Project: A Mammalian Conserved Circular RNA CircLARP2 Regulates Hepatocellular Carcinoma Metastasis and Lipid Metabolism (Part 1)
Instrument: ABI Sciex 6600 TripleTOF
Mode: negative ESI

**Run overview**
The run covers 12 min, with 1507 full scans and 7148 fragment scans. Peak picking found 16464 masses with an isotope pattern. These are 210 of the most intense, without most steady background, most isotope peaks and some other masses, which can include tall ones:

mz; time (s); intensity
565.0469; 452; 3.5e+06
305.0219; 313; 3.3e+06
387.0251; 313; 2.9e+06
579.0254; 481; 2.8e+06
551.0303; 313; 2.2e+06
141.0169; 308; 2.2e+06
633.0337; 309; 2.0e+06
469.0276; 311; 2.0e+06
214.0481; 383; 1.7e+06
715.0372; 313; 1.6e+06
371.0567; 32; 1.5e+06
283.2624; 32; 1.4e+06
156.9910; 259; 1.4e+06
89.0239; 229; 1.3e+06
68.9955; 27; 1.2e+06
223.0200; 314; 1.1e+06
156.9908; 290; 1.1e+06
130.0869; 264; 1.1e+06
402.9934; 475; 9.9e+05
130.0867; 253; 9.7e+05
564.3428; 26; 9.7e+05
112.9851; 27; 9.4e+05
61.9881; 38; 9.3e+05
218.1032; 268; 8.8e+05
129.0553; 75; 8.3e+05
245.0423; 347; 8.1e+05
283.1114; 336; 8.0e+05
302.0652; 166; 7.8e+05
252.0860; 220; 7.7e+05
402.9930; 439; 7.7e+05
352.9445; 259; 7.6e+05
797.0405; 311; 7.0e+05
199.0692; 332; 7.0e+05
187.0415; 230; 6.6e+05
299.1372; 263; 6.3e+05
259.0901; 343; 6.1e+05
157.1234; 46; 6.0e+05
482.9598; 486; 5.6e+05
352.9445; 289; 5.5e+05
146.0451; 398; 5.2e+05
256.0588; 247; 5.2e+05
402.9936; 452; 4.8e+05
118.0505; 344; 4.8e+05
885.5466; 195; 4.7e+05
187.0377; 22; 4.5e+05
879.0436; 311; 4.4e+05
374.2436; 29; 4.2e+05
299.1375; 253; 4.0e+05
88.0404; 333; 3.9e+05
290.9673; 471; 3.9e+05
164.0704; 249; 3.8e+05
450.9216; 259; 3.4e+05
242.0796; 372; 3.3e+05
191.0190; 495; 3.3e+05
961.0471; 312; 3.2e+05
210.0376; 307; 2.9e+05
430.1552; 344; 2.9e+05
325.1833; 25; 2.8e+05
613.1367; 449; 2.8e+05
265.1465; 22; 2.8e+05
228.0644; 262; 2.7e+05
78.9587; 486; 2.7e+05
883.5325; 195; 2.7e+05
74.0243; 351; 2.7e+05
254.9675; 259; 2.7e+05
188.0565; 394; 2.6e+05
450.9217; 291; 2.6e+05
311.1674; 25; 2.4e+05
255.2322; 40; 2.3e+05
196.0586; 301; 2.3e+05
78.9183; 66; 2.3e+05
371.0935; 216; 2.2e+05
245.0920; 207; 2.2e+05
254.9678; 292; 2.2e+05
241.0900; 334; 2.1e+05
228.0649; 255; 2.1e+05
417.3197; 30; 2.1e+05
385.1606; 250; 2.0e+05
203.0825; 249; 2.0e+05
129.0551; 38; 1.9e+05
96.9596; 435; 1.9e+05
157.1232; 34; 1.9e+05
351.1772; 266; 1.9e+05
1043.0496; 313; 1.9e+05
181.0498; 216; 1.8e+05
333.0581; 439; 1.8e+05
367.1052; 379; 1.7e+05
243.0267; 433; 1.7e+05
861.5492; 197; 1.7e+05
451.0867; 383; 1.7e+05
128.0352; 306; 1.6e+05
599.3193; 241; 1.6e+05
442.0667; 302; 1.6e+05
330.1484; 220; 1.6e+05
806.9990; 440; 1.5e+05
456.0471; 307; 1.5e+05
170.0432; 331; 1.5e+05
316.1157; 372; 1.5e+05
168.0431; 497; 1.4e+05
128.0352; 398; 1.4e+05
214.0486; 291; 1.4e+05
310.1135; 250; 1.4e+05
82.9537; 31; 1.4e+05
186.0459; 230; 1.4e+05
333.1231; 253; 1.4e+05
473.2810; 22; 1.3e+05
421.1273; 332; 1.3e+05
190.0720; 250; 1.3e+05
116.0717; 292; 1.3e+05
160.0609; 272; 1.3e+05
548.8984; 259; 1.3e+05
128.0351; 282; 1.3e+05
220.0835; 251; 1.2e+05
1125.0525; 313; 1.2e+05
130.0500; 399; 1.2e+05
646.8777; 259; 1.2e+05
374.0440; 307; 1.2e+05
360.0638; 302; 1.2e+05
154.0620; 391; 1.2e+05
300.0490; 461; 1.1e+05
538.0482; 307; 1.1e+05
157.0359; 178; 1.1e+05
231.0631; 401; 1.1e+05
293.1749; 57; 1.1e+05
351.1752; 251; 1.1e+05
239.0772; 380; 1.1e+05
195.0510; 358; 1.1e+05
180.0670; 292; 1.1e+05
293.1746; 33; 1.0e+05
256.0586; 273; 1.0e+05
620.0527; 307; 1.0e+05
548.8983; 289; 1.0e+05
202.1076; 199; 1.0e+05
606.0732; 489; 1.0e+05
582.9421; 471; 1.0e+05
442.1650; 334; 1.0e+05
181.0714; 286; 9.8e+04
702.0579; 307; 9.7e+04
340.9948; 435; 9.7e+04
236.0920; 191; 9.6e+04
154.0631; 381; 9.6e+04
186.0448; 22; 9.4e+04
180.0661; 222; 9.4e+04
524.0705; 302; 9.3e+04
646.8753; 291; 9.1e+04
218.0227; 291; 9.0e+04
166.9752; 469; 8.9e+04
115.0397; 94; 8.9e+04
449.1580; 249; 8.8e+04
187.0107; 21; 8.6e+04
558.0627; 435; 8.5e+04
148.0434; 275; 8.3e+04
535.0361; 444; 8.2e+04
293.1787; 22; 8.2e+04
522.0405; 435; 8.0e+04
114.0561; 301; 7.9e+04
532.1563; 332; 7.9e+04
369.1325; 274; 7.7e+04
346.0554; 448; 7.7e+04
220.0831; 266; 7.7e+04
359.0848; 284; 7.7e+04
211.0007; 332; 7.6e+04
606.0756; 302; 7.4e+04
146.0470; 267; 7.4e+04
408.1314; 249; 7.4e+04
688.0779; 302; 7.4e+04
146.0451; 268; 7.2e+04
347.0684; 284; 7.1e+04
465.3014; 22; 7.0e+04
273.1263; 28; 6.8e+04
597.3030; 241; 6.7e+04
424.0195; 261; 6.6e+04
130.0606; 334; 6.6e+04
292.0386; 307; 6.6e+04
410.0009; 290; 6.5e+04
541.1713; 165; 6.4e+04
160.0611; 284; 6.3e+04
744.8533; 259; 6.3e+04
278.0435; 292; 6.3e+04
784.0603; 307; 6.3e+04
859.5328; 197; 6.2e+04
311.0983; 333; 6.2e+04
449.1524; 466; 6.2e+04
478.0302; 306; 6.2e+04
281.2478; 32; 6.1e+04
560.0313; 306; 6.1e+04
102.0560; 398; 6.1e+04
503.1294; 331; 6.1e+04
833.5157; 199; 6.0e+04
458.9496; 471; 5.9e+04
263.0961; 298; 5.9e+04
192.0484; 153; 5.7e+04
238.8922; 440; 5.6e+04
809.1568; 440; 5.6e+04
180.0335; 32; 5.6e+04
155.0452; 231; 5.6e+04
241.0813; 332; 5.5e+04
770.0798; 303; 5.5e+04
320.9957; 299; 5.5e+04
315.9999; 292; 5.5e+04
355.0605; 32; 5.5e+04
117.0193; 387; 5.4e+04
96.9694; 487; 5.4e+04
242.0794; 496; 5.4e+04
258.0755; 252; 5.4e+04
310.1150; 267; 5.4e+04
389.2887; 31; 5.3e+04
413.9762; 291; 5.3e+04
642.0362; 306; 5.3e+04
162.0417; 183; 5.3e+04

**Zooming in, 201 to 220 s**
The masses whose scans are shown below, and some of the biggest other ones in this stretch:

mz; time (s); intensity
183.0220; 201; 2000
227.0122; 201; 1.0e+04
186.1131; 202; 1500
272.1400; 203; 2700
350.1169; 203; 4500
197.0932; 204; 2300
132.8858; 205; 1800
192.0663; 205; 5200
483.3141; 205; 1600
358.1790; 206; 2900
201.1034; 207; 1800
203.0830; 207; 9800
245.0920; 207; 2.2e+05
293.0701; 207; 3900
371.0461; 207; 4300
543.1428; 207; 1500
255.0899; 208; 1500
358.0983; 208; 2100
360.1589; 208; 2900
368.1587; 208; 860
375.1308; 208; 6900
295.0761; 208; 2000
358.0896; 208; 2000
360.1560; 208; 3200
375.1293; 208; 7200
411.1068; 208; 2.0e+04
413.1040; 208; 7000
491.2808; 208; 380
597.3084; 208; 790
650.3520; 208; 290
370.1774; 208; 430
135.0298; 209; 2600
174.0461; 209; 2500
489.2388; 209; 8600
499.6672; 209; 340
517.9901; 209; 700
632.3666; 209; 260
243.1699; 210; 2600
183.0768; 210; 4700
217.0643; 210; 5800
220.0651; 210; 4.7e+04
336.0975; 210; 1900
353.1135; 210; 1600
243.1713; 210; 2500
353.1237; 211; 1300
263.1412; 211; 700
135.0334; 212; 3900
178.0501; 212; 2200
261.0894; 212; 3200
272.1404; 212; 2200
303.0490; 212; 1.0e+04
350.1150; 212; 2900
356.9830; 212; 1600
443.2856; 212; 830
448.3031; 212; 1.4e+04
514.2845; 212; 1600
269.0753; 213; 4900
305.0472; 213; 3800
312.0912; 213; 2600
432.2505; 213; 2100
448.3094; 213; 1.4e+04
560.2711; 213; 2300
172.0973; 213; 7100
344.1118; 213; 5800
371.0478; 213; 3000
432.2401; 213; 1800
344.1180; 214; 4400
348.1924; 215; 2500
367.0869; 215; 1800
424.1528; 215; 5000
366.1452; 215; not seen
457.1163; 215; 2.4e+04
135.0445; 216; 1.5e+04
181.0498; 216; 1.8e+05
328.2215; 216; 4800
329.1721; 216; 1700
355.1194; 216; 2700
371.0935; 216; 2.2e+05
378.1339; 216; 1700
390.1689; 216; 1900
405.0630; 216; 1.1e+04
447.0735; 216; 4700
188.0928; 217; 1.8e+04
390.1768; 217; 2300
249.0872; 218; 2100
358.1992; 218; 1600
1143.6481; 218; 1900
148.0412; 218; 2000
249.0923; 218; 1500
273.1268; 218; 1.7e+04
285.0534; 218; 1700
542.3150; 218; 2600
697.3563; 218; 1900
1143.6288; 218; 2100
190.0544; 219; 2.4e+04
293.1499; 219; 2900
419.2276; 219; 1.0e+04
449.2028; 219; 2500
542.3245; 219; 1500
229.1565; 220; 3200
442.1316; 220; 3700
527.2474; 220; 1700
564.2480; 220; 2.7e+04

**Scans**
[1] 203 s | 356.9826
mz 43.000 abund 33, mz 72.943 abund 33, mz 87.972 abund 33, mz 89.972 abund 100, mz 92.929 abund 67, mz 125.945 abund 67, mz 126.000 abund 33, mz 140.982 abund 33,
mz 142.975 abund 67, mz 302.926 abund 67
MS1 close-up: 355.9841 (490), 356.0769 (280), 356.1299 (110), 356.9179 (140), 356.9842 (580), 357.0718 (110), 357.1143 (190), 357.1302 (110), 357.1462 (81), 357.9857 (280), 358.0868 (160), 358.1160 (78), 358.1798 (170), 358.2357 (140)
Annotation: Reads as inorganic or metal-containing ion. Estimated probability 0.65. The spectrum may be mixed.

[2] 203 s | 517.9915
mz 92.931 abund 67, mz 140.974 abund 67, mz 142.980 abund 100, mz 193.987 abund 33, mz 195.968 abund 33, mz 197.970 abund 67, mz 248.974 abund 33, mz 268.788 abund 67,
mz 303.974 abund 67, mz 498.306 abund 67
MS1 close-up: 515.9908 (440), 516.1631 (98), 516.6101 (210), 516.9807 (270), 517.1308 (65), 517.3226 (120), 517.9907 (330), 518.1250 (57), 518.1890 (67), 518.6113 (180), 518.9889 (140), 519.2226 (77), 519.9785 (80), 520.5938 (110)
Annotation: Reads as inorganic or metal-containing ion. Estimated probability 0.65. The spectrum may be mixed.

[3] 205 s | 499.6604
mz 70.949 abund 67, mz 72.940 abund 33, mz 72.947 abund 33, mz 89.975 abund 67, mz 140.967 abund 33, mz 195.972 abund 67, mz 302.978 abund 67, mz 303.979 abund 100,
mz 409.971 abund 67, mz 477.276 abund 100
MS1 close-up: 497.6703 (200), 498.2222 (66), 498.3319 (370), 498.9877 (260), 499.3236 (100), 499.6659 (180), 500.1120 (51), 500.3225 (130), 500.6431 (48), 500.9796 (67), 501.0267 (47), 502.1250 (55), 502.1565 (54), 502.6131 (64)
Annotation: Reads as inorganic or metal-containing ion. Estimated probability 0.65.

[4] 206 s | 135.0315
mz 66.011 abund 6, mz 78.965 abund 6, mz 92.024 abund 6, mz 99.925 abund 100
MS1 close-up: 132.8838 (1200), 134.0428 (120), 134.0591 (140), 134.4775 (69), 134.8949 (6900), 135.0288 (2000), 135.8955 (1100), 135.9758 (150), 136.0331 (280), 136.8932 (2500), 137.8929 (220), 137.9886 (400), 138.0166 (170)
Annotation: Best ion formula, uncertain: C5H3N4O-. A better scan would help confirm this. Some main peaks are unassigned, so the spectrum may be mixed. The spectrum may be mixed.

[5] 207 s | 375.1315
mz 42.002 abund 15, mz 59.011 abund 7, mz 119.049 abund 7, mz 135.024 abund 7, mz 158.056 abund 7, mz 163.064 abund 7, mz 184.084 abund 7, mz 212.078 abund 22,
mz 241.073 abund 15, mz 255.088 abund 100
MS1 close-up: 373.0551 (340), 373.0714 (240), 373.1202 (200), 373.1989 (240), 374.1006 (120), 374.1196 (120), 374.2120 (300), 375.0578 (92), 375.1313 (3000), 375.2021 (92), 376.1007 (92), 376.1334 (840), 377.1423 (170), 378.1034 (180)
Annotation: Level 3: C17H20N4O6 | [M-H]- | Riboflavin or isomer | n1(CC(O)C(O)C(O)CO)c2nc(=O)nc(O)c-2nc2cc(C)c(C)cc21. Belongs to Organoheterocyclic compounds / Pteridines and derivatives.

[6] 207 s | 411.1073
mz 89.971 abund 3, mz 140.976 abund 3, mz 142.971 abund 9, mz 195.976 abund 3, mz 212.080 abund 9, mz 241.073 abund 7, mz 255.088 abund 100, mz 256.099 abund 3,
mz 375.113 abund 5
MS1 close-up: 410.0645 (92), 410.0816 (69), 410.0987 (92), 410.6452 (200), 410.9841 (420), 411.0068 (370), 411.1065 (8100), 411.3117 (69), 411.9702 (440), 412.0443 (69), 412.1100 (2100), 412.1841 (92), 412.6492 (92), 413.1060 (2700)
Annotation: Appears at about the same time as scan 5, and the two masses fit one molecule, C17H20N4O6, as [M-H]- there and [M+Cl]- here. Likely Riboflavin, Cc1cc2nc3c(=O)[nH]c(=O)nc-3n(CC(O)C(O)C(O)CO)c2cc1C (C17H20N4O6, [M+Cl]-). Estimated probability 0.71. Likely class: Pteridines and derivatives.
Possible structures for C17H20N4O6 [M+Cl]- (probability):
- 71% Riboflavin, Cc1cc2nc3c(=O)[nH]c(=O)nc-3n(CC(O)C(O)C(O)CO)c2cc1C
- 7% Cc1cc2nc(-c3nnco3)c(=O)n(CC(O)C(O)C(O)CO)c2cc1C
- 5% Cc1cc(CC(O)C(O)C(O)CO)c2nc3[nH]c(=O)[nH]c(=O)c3nc2c1C
- 5% Cc1cc2nc3[nH]c(=O)n(CC(O)C(O)C(O)CO)c(=O)c3nc2cc1C
- 4% Cc1cccc2c1nc1c(=O)n(C)c(=O)nc-1n2CC(O)C(O)C(O)CO
- 8% none of these

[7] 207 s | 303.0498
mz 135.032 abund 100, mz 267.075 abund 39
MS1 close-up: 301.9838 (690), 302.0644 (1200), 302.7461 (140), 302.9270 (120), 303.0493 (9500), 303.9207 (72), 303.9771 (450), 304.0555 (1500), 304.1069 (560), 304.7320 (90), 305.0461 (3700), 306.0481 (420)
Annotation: Likely Inosine, O=c1nc[nH]c2c1ncn2C1OC(CO)C(O)C1O (C10H12N4O5, [M+Cl]-). Estimated probability 0.78.
Possible structures for C10H12N4O5 [M+Cl]- (probability):
- 78% Inosine, O=c1nc[nH]c2c1ncn2C1OC(CO)C(O)C1O
- 22% none of these
Annotated peaks:
- 267.075 = C10H11N4O5- (HCl lost)

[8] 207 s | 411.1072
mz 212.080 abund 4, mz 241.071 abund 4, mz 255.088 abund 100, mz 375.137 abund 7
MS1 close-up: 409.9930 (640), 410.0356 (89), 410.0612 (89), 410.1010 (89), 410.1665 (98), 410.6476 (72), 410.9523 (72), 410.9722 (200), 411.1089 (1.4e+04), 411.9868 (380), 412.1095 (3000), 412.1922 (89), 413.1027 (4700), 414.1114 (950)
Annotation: Appears at about the same time as scan 5, and the two masses fit one molecule, C17H20N4O6, as [M-H]- there and [M+Cl]- here. Likely Riboflavin, Cc1cc2nc3c(=O)[nH]c(=O)nc-3n(CC(O)C(O)C(O)CO)c2cc1C (C17H20N4O6, [M+Cl]-). Estimated probability 0.75. Likely class: Pteridines and derivatives.
Possible structures for C17H20N4O6 [M+Cl]- (probability):
- 75% Riboflavin, Cc1cc2nc3c(=O)[nH]c(=O)nc-3n(CC(O)C(O)C(O)CO)c2cc1C
- 7% Cc1cc2nc(-c3nnco3)c(=O)n(CC(O)C(O)C(O)CO)c2cc1C
- 5% Cc1cc(CC(O)C(O)C(O)CO)c2nc3[nH]c(=O)[nH]c(=O)c3nc2c1C
- 5% Cc1cc2nc3[nH]c(=O)n(CC(O)C(O)C(O)CO)c(=O)c3nc2cc1C
- 4% Cc1cccc2c1nc1c(=O)n(C)c(=O)nc-1n2CC(O)C(O)C(O)CO
- 4% none of these

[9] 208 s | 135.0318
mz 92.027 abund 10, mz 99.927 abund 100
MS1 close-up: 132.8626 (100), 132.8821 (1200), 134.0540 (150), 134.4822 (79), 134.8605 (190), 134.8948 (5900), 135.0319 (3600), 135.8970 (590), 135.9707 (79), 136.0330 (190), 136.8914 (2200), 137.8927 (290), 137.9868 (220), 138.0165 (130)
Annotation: Best ion formula, uncertain: C5H3N4O-. A better scan would help confirm this. Some main peaks are unassigned, so the spectrum may be mixed. The spectrum may be mixed.

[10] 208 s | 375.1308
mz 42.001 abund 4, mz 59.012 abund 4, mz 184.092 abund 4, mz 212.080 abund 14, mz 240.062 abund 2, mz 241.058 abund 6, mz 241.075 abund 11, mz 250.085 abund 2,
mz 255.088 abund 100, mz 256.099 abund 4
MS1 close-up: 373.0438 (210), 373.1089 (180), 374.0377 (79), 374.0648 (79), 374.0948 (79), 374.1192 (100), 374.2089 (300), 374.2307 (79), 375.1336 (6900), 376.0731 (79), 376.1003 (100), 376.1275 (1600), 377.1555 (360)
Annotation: Neutral formula C17H20N4O6 ([M-H]-); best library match Riboflavin, SMILES Cc1cc2nc3c(O)nc(=O)nc-3n(CC(O)C(O)C(O)CO)c2cc1C. Class: Pteridines and derivatives.
Annotated peaks:
- 240.062 = C9H10N3O5-

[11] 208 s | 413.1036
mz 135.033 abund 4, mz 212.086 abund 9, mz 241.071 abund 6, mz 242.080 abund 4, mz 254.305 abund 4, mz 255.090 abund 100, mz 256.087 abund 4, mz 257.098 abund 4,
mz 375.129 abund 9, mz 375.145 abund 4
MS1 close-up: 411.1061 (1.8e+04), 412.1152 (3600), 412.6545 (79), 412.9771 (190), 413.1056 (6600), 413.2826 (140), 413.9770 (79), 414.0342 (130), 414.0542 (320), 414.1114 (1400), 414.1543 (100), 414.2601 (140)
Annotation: Tentatively Riboflavin, Cc1cc2nc3c(=O)[nH]c(=O)nc-3n(CC(O)C(O)C(O)CO)c2cc1C or a related isomer (C17H20N4O6, [M+Cl]-). The selected precursor is its M+2 isotope peak. Estimated probability 0.56.

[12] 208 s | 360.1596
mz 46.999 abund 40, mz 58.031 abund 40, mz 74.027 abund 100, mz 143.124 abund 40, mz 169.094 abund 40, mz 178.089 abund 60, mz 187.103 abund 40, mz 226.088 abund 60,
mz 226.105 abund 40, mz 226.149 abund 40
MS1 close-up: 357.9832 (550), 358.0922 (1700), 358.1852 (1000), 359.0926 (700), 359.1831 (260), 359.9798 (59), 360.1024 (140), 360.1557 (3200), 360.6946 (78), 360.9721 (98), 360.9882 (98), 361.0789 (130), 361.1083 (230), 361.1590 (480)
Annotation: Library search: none. No confident formula. Fragments with one fitting formula: 58.031 C2H4NO-.

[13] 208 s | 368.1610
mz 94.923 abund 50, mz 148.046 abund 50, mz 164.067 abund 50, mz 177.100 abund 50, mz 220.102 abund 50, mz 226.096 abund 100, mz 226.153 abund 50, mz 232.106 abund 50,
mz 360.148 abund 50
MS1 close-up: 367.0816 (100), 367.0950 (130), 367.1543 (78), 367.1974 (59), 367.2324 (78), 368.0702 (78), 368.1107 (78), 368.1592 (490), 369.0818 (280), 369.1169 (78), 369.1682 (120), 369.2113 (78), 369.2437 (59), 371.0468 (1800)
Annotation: Ion C20H22N3O4-, likely [M-H]- of C20H23N3O4; structure open. A better scan would help confirm this. Estimated probability 0.71.
Possible structures for C20H23N3O4 [M-H]- (probability):
- 25% Gly-Phe-Phe, NCC(=O)NC(Cc1ccccc1)C(=O)NC(Cc1ccccc1)C(=O)O
- 17% Phe-Gly-Phe, NC(Cc1ccccc1)C(=O)NCC(=O)NC(Cc1ccccc1)C(=O)O
- 5% O=C(CNCc1ccccc1)NCC(=O)NC(Cc1ccccc1)C(=O)O
- 53% none of these
Annotated peaks:
- 232.106 = C12H14N3O2-
- 164.067 = C4H10N3O4-

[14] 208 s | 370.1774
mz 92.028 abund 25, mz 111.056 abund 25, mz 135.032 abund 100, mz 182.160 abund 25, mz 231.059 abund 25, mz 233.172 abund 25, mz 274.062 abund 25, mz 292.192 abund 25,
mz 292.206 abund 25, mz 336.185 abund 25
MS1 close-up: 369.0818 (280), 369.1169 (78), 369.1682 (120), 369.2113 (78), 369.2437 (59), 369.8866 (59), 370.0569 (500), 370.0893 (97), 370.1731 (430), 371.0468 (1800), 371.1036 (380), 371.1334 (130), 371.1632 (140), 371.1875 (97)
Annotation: Best ion formula, uncertain: C20H24N3O4-.

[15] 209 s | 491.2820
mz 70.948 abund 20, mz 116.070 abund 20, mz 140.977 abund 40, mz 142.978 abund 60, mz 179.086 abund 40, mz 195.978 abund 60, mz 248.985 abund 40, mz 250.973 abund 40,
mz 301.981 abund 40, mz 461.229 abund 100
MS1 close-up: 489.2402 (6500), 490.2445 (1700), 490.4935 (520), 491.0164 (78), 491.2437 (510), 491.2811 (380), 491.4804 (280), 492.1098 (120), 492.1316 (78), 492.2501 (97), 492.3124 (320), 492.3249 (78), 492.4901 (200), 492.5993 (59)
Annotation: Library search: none. No confident formula. Fragments with one fitting formula: 116.070 C5H10NO2-. The spectrum may be mixed.

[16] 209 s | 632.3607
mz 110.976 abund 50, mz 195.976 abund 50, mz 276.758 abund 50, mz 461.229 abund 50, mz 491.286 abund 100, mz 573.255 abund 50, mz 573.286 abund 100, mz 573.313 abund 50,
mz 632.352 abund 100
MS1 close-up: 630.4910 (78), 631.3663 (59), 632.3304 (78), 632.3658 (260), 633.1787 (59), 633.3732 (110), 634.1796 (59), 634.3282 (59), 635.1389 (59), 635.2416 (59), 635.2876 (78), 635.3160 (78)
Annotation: Best ion formula, uncertain: C31H55NO10P-. Another ion of the same compound would help confirm this. Estimated probability 0.54.
Annotated peaks:
- 632.352 = precursor
- 573.286 = C28H46O10P- (C3H9N lost)
- 461.229 = C22H38O8P-

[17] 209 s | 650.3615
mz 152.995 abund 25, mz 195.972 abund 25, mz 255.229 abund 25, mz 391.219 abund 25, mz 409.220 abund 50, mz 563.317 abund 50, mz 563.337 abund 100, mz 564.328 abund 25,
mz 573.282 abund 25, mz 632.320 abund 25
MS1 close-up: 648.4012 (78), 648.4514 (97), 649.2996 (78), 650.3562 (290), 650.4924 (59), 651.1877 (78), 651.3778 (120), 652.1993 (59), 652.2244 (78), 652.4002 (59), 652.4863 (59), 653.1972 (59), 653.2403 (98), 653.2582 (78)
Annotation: Best ion formula, uncertain: C31H57NO11P-. Estimated probability 0.74.
Annotated peaks:
- 573.282 = C28H46O10P-
- 564.328 = C27H51NO9P- (C4H6O2 lost)
- 409.220 = C22H33O7-
- 152.995 = C3H6O5P-

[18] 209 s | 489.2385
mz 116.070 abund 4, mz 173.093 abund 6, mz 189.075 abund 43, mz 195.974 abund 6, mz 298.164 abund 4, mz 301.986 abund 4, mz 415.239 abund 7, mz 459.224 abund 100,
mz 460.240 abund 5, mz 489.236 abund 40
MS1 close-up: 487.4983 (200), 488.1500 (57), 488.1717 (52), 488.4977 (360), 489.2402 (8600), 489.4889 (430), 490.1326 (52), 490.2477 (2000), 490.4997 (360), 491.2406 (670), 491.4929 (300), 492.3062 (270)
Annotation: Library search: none. Candidate ion formulas, none certain: C21H37N4O7S-, score 0.11. Mass differences fit CH2O to 459.224.

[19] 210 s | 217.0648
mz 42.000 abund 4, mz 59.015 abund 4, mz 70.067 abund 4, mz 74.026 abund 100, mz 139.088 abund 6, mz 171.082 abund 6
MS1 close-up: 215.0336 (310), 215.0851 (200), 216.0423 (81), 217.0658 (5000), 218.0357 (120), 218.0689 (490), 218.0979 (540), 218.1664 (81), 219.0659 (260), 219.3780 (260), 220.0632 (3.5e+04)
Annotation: Ion C8H13N2O3S-, likely [M-H]- of C8H14N2O3S; structure open. Estimated probability 0.96. Likely class: Carboxylic acids and derivatives.
Possible structures for C8H14N2O3S [M-H]- (probability):
- 15% CC1(C)SCNC1C(=O)NCC(=O)O (in silico)
- 85% none of these
Annotated peaks:
- 139.088 = C7H11N2O- (CH2O2S lost)
- 74.026 = C2H4NO2-

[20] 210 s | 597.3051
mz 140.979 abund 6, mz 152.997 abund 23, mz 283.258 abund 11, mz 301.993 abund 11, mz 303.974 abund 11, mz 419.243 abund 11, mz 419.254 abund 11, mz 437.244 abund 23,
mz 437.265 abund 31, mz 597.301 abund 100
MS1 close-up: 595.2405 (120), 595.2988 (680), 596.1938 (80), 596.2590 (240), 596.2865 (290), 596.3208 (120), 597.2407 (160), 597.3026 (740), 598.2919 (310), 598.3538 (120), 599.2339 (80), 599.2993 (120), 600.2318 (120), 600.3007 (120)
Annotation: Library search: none. Candidate ion formulas, none certain: C27H50O12P-, score 0.32.

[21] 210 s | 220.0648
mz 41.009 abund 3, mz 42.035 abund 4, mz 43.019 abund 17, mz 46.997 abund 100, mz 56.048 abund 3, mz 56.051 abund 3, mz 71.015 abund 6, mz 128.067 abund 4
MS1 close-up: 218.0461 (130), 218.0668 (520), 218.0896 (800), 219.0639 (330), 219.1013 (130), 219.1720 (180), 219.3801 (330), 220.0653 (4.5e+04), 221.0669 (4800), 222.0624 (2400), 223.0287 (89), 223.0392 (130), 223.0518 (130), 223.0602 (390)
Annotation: Composition C8H14NO4S-; not identified further. Estimated probability 0.96. Likely class: Carboxylic acids and derivatives.
Annotated peaks:
- 71.015 = C3H3O2-
- 46.997 = CH3S-
- 43.019 = C2H3O-

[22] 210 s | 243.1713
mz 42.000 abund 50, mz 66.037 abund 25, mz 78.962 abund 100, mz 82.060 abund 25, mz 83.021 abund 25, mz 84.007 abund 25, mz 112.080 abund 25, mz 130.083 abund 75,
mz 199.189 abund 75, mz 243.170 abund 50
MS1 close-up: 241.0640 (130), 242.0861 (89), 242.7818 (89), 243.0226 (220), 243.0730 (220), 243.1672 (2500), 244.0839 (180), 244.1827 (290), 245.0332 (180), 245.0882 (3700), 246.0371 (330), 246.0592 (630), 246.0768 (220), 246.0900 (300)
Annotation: Best ion formula, uncertain: C12H23N2O3-. A better scan would help confirm this. Some main peaks are unassigned, so the spectrum may be mixed.

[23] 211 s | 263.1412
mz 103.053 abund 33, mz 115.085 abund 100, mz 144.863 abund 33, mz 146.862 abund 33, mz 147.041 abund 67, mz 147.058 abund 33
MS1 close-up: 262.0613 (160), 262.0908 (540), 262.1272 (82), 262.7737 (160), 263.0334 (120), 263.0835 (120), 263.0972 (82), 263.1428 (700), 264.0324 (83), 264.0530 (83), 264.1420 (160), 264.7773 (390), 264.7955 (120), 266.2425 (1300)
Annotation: Best ion formula, uncertain: C14H19N2O3-. Some main peaks are unassigned, so the spectrum may be mixed.

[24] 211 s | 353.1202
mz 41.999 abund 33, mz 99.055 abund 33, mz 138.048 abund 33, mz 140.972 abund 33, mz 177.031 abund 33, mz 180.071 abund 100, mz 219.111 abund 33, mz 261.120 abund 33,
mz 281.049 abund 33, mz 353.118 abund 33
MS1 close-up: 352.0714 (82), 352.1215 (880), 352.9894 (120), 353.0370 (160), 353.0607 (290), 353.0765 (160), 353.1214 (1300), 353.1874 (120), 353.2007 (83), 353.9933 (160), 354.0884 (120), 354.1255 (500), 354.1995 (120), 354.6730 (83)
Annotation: Best ion formula, uncertain: C16H21N2O5S-. A better scan would help confirm this. Estimated probability 0.75.
Annotated peaks:
- 353.118 = precursor
- 281.049 = C13H13O5S- (C3H8N2 lost)
- 180.071 = C6H14NO3S-
- 177.031 = C8H5N2O3-
- 99.055 = C4H7N2O-
- 41.999 = CNO-

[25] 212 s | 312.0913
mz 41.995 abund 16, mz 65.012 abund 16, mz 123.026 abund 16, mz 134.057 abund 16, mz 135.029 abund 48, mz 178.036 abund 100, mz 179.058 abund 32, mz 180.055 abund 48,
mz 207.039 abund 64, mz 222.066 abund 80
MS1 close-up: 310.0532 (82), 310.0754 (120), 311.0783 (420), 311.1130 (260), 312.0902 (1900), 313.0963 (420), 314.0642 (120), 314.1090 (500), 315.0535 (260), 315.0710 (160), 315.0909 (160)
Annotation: Ion C11H14N5O6-, likely [M-H]- of C11H15N5O6; structure open. A better scan would help confirm this. Estimated probability 0.81.
Possible structures for C11H15N5O6 [M-H]- (probability):
- 10% COc1nc2c(=O)[nH]c(N)nc2n1C1OC(CO)C(O)C1O
- 7% Cn1c(=O)n(C2OC(CO)C(O)C2O)c2nc(N)[nH]c(=O)c21
- 83% none of these
Annotated peaks:
- 134.057 = C3H8N3O3-

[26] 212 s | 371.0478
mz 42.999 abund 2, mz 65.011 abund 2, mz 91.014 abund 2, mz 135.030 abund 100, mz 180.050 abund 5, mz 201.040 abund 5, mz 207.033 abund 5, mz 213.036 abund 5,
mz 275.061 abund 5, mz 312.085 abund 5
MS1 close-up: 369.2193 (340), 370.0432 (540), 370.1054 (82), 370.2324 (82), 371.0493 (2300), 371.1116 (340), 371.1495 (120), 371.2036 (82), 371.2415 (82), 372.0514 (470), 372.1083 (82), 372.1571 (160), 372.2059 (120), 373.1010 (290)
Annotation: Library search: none. Candidate ion formulas, none certain: C13H15N4O5S2-, score 0.15.

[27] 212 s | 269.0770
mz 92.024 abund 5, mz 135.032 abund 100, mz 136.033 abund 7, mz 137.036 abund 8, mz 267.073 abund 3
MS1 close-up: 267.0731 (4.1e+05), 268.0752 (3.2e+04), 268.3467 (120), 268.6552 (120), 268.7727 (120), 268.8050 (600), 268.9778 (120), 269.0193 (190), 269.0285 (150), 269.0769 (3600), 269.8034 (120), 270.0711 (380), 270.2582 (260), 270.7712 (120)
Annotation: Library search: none. Candidate ion formulas, none certain: C11H13N2O6-, score 0.67. The first would be C11H14N2O6 as [M-H]-.

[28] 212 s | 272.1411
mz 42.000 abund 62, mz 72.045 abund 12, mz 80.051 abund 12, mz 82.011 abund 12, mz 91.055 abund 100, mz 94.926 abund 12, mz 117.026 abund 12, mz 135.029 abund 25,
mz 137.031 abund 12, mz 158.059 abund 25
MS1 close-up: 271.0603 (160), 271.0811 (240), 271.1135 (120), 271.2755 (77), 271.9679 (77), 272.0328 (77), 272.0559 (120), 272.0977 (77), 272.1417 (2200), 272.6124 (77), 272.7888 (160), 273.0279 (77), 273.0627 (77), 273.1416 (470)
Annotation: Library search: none. No confident formula. Fragments with one fitting formula: 80.051 C5H6N-, 72.045 C3H6NO-.

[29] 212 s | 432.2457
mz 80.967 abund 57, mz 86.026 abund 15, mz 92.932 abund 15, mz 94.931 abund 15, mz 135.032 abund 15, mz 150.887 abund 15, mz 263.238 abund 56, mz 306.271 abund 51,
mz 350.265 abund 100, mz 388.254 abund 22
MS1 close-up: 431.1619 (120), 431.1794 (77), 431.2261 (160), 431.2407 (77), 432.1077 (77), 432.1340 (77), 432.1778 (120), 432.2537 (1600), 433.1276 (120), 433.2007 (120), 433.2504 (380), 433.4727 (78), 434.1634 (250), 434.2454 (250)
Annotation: Best ion formula, uncertain: C21H38NO6S-. A better scan would help confirm this.

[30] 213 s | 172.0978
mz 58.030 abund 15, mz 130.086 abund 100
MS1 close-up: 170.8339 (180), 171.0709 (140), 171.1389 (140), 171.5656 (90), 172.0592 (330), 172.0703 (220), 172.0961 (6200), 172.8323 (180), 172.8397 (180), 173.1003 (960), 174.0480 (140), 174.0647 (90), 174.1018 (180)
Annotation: Tentatively N-acetyl-l-leucine, CC(=O)NC(CC(C)C)C(=O)O or a related isomer (C8H15NO3, [M-H]-). Estimated probability 0.52. Likely class: Carboxylic acids and derivatives.
Annotated peaks:
- 130.086 = C6H12NO2- (C2H2O lost)
- 58.030 = C2H4NO-

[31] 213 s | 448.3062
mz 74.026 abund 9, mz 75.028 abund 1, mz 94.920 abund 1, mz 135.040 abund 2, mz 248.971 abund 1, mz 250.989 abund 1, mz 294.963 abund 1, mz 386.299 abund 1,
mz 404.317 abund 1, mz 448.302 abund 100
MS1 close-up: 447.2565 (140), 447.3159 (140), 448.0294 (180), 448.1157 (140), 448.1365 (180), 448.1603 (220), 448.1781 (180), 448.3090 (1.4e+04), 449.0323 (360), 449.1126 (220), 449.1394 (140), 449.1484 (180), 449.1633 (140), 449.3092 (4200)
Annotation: Tentatively Glycohyodeoxycholic acid, CC(CCC(=O)NCC(=O)O)C1CCC2C3CC(O)C4CC(O)CCC4(C)C3CCC12C or a related isomer (C26H43NO5, [M-H]-). Estimated probability 0.60. Likely class: Steroids and steroid derivatives.
Annotated peaks:
- 448.302 = precursor
- 404.317 = C25H42NO3- (CO2 lost)
- 74.026 = C2H4NO2-

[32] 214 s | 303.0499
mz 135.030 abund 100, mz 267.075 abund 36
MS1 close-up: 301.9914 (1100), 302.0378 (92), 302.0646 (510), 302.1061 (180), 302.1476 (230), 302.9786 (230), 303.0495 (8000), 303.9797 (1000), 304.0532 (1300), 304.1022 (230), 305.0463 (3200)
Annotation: Likely Inosine, O=c1nc[nH]c2c1ncn2C1OC(CO)C(O)C1O (C10H12N4O5, [M+Cl]-). Estimated probability 0.78.
Possible structures for C10H12N4O5 [M+Cl]- (probability):
- 78% Inosine, O=c1nc[nH]c2c1ncn2C1OC(CO)C(O)C1O
- 22% none of these
Annotated peaks:
- 267.075 = C10H11N4O5- (HCl lost)

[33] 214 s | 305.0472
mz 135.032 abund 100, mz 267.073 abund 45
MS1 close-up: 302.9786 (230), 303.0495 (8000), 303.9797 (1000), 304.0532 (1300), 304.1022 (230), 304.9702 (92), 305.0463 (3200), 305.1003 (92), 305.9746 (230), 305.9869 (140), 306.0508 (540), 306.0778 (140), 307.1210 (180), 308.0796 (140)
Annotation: [M+Cl]- of C10H12N4O5; best candidate, uncertain: Inosine, O=c1nc[nH]c2c1ncn2C1OC(CO)C(O)C1O. The selected precursor is its M+2 isotope peak. Estimated probability 0.69.

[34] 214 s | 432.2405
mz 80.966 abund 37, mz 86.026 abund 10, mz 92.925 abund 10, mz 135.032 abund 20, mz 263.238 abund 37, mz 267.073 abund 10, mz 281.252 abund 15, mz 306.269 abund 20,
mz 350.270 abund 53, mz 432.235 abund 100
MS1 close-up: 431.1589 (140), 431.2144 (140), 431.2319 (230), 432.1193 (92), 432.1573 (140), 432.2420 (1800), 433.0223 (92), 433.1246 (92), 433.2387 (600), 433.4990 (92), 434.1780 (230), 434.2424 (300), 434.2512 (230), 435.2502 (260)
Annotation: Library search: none. No confident formula. Fragments with one fitting formula: 86.026 C3H4NO2-.

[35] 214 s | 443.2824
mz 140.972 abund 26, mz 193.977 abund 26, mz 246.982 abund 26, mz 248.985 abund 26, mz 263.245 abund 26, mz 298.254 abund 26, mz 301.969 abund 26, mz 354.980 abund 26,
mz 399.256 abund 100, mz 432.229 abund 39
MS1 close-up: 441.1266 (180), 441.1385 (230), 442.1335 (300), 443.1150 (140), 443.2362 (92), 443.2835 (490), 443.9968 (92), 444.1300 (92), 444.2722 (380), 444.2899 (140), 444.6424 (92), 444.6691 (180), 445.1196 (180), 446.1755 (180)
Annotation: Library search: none. No confident formula.

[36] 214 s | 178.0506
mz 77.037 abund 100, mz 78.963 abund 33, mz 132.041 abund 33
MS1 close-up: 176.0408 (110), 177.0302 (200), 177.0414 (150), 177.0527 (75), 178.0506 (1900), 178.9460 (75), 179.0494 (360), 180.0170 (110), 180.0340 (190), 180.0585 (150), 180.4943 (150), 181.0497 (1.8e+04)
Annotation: Best ion formula, uncertain: C9H8NO3-. Some main peaks are unassigned, so the spectrum may be mixed.

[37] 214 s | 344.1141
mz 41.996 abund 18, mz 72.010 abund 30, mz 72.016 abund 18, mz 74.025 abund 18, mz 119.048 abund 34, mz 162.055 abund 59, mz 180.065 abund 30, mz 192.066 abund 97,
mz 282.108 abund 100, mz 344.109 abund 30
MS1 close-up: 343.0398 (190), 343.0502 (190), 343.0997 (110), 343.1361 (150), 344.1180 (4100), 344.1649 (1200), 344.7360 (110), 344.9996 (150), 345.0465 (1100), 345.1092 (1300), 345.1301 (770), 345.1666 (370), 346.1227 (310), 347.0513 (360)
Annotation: Ion C18H18NO6-, likely [M-H]- of C18H19NO6; structure open. Estimated probability 0.90.
Possible structures for C18H19NO6 [M-H]- (probability):
- 9% O=C(O)C(Cc1ccc(O)cc1)NC(Cc1ccc(O)cc1)C(=O)O
- 5% O=C(NC(Cc1ccc(O)cc1)C(=O)O)C(O)Cc1ccc(O)cc1 (in silico)
- 86% none of these
Annotated peaks:
- 192.066 = C10H10NO3-
- 180.065 = C9H10NO3-
- 162.055 = C9H8NO2-
- 119.048 = C8H7O-
- 74.025 = C2H4NO2-
- 72.010 = C2H2NO2-

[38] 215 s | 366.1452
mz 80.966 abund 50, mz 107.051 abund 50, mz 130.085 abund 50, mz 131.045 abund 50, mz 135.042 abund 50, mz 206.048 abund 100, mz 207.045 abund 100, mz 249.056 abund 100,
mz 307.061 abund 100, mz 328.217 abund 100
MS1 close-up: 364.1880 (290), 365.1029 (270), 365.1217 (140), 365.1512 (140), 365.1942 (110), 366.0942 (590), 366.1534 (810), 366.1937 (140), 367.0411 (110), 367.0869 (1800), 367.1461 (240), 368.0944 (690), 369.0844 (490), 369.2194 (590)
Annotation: Best ion formula, uncertain: C20H20N3O4-. A better scan would help confirm this. Estimated probability 0.69.
Possible structures for C20H21N3O4 [M-H]- (probability):
- 27% YW dipeptide, NC(Cc1ccc(O)cc1)C(=O)NC(Cc1c[nH]c2ccccc12)C(=O)O
- 10% Tryptophyltyrosine, NC(Cc1c[nH]c2ccccc12)C(=O)NC(Cc1ccc(O)cc1)C(=O)O
- 63% none of these
Annotated peaks:
- 249.056 = C16H9O3-
- 135.042 = C3H7N2O4-
- 131.045 = C4H7N2O3-
- 107.051 = C7H7O-

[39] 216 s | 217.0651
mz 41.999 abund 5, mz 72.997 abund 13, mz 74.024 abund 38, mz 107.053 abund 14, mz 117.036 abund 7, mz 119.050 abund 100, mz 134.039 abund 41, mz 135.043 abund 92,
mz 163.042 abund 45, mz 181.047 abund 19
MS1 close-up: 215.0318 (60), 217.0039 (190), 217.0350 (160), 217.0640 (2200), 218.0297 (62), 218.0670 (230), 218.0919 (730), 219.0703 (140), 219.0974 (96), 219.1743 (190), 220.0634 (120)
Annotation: Ion C8H13N2O3S-, likely [M-H]- of C8H14N2O3S; structure open. Estimated probability 0.92. Likely class: Carboxylic acids and derivatives. A better scan would help confirm this.
Possible structures for C8H14N2O3S [M-H]- (probability):
- 13% CC1(C)SCNC1C(=O)NCC(=O)O (in silico)
- 87% none of these
Annotated peaks:
- 163.042 = C6H11O3S- (C2H2N2 lost)
- 119.050 = C8H7O-
- 117.036 = C5H9OS-
- 107.053 = C4H11OS-
- 74.024 = C2H4NO2-
- 41.999 = CNO-

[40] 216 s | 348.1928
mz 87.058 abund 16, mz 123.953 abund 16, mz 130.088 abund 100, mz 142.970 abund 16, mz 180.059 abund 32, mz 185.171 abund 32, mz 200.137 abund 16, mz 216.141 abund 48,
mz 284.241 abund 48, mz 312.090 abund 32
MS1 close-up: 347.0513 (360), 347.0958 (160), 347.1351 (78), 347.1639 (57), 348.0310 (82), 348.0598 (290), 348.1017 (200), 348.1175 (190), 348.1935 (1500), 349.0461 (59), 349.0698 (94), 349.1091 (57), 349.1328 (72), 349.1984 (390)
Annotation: Best ion formula, uncertain: C18H26N3O4-. A better scan would help confirm this.

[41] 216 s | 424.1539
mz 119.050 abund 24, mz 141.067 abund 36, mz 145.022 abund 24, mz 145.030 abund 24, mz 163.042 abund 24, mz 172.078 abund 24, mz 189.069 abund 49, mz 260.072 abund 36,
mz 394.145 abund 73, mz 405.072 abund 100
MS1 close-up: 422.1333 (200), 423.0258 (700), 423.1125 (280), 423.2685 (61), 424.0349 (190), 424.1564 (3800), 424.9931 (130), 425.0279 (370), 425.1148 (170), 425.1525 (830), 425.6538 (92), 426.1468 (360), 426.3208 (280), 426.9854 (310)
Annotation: Ion C19H26N3O6S-, likely [M-H]- of C19H27N3O6S; structure open. Estimated probability 0.90. Likely class: Polypeptides. A better scan would help confirm this.
Possible structures for C19H27N3O6S [M-H]- (probability):
- 18% CSCCC(NC(C)=O)C(=O)NC(Cc1ccccc1)C(=O)NC(CO)C(=O)O (in silico)
- 82% none of these
Annotated peaks:
- 394.145 = C18H24N3O5S- (CH2O lost)
- 172.078 = C11H10NO-
- 163.042 = C6H11O3S-
- 145.030 = C9H5O2-
- 141.067 = C6H9N2O2-
- 119.050 = C8H7O-

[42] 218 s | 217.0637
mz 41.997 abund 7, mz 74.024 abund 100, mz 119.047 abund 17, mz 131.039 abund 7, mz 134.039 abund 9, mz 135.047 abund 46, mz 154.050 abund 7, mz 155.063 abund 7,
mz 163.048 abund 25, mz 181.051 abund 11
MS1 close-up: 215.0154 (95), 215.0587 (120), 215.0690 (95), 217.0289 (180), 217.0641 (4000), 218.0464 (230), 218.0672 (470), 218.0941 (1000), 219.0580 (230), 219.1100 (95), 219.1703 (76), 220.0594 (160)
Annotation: Ion C8H13N2O3S-, likely [M-H]- of C8H14N2O3S; structure open. Estimated probability 0.91. Likely class: Carboxylic acids and derivatives. A better scan would help confirm this.
Possible structures for C8H14N2O3S [M-H]- (probability):
- 13% CC1(C)SCNC1C(=O)NCC(=O)O (in silico)
- 87% none of these
Annotated peaks:
- 155.063 = C7H11N2S- (CH2O3 lost)
- 154.050 = C7H8NO3- (CH5NS lost)
- 135.047 = C8H7O2-
- 119.047 = C3H7N2O3- (C5H6S lost)
- 74.024 = C2H4NO2-
- 41.997 = CNO-

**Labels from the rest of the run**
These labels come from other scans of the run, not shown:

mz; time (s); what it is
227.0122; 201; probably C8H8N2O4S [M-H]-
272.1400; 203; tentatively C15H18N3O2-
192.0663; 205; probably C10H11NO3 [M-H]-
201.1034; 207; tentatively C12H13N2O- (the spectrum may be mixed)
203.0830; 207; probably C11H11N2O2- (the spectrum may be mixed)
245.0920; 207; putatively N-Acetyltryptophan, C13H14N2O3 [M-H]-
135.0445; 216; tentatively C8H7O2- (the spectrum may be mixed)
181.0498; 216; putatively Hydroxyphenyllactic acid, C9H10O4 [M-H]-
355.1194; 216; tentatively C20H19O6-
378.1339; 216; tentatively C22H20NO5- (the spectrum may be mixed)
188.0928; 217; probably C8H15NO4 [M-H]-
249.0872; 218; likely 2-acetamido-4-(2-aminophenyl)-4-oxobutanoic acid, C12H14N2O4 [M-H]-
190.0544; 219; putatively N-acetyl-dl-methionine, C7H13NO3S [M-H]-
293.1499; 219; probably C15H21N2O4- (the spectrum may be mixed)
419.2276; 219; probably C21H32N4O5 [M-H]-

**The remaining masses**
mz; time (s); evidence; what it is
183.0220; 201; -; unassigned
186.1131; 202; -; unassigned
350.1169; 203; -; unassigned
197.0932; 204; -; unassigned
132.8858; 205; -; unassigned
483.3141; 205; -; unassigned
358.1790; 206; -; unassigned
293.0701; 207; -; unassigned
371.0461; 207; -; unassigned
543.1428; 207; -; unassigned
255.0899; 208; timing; probably an in-source fragment of the molecule that gives 411.1068 (likely Riboflavin)
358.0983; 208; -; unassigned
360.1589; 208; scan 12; unassigned
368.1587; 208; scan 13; probably C20H23N3O4 [M-H]-
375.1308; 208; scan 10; putatively Riboflavin, C17H20N4O6 [M-H]-
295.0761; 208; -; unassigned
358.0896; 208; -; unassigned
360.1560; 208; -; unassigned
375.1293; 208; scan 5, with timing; probably [M-H]- of the molecule that gives 411.1068 (likely Riboflavin)
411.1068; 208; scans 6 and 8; likely Riboflavin, C17H20N4O6 [M+Cl]-
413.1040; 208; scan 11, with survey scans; probably an isotope peak of 411.1068
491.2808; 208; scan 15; unassigned
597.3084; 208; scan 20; unassigned
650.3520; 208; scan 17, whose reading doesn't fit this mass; unassigned
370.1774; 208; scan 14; tentatively C20H24N3O4-
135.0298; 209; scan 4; tentatively C5H3N4O- (the spectrum may be mixed)
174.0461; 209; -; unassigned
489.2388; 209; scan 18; unassigned
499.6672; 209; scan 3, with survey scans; probably an isotope peak of 499.1717
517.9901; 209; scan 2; probably an inorganic or metal-containing ion
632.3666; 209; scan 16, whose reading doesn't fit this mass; unassigned
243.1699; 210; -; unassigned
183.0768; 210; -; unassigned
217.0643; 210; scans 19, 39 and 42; probably C8H14N2O3S [M-H]-
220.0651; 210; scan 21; C8H14NO4S-
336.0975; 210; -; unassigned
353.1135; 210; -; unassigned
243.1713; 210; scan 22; tentatively C12H23N2O3- (the spectrum may be mixed)
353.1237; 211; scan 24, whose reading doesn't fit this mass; unassigned
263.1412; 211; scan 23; tentatively C14H19N2O3- (the spectrum may be mixed)
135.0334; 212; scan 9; tentatively C5H3N4O- (the spectrum may be mixed)
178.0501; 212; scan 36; tentatively C9H8NO3- (the spectrum may be mixed)
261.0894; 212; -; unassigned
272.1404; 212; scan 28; unassigned
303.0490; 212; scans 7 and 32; likely Inosine, C10H12N4O5 [M+Cl]-
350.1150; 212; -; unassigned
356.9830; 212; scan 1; probably an inorganic or metal-containing ion
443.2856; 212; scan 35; unassigned
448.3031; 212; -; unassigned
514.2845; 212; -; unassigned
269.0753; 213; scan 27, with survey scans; probably an isotope peak of 267.0727
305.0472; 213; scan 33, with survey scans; probably an isotope peak of 303.0490
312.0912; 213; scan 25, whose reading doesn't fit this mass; unassigned
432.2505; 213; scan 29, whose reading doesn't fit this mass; unassigned
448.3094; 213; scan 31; tentatively Glycohyodeoxycholic acid or an isomer, C26H43NO5 [M-H]-
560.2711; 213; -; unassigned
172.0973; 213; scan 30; tentatively N-acetyl-l-leucine or an isomer, C8H15NO3 [M-H]-
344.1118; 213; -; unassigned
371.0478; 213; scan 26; unassigned
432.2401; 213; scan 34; unassigned
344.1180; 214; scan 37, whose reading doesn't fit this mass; unassigned
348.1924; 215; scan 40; tentatively C18H26N3O4-
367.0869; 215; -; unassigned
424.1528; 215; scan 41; probably C19H27N3O6S [M-H]-
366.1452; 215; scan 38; tentatively C20H20N3O4- (not in the survey scan, so doubtful)
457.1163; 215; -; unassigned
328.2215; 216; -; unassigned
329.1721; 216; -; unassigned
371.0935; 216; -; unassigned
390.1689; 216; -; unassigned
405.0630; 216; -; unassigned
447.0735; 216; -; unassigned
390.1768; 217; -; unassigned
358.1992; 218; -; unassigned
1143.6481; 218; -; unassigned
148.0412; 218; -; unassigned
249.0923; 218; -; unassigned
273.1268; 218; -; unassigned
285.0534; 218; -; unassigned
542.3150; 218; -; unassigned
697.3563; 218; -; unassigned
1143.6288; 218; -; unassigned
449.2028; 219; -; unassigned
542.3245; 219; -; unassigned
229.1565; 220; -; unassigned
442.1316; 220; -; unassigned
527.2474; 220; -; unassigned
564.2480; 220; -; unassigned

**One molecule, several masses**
- At 208 s, 3 masses probably come from one molecule, likely Riboflavin (C17H20N4O6): 411.1068 [M+Cl]-, 375.1293 [M-H]- and 255.0899 fragment.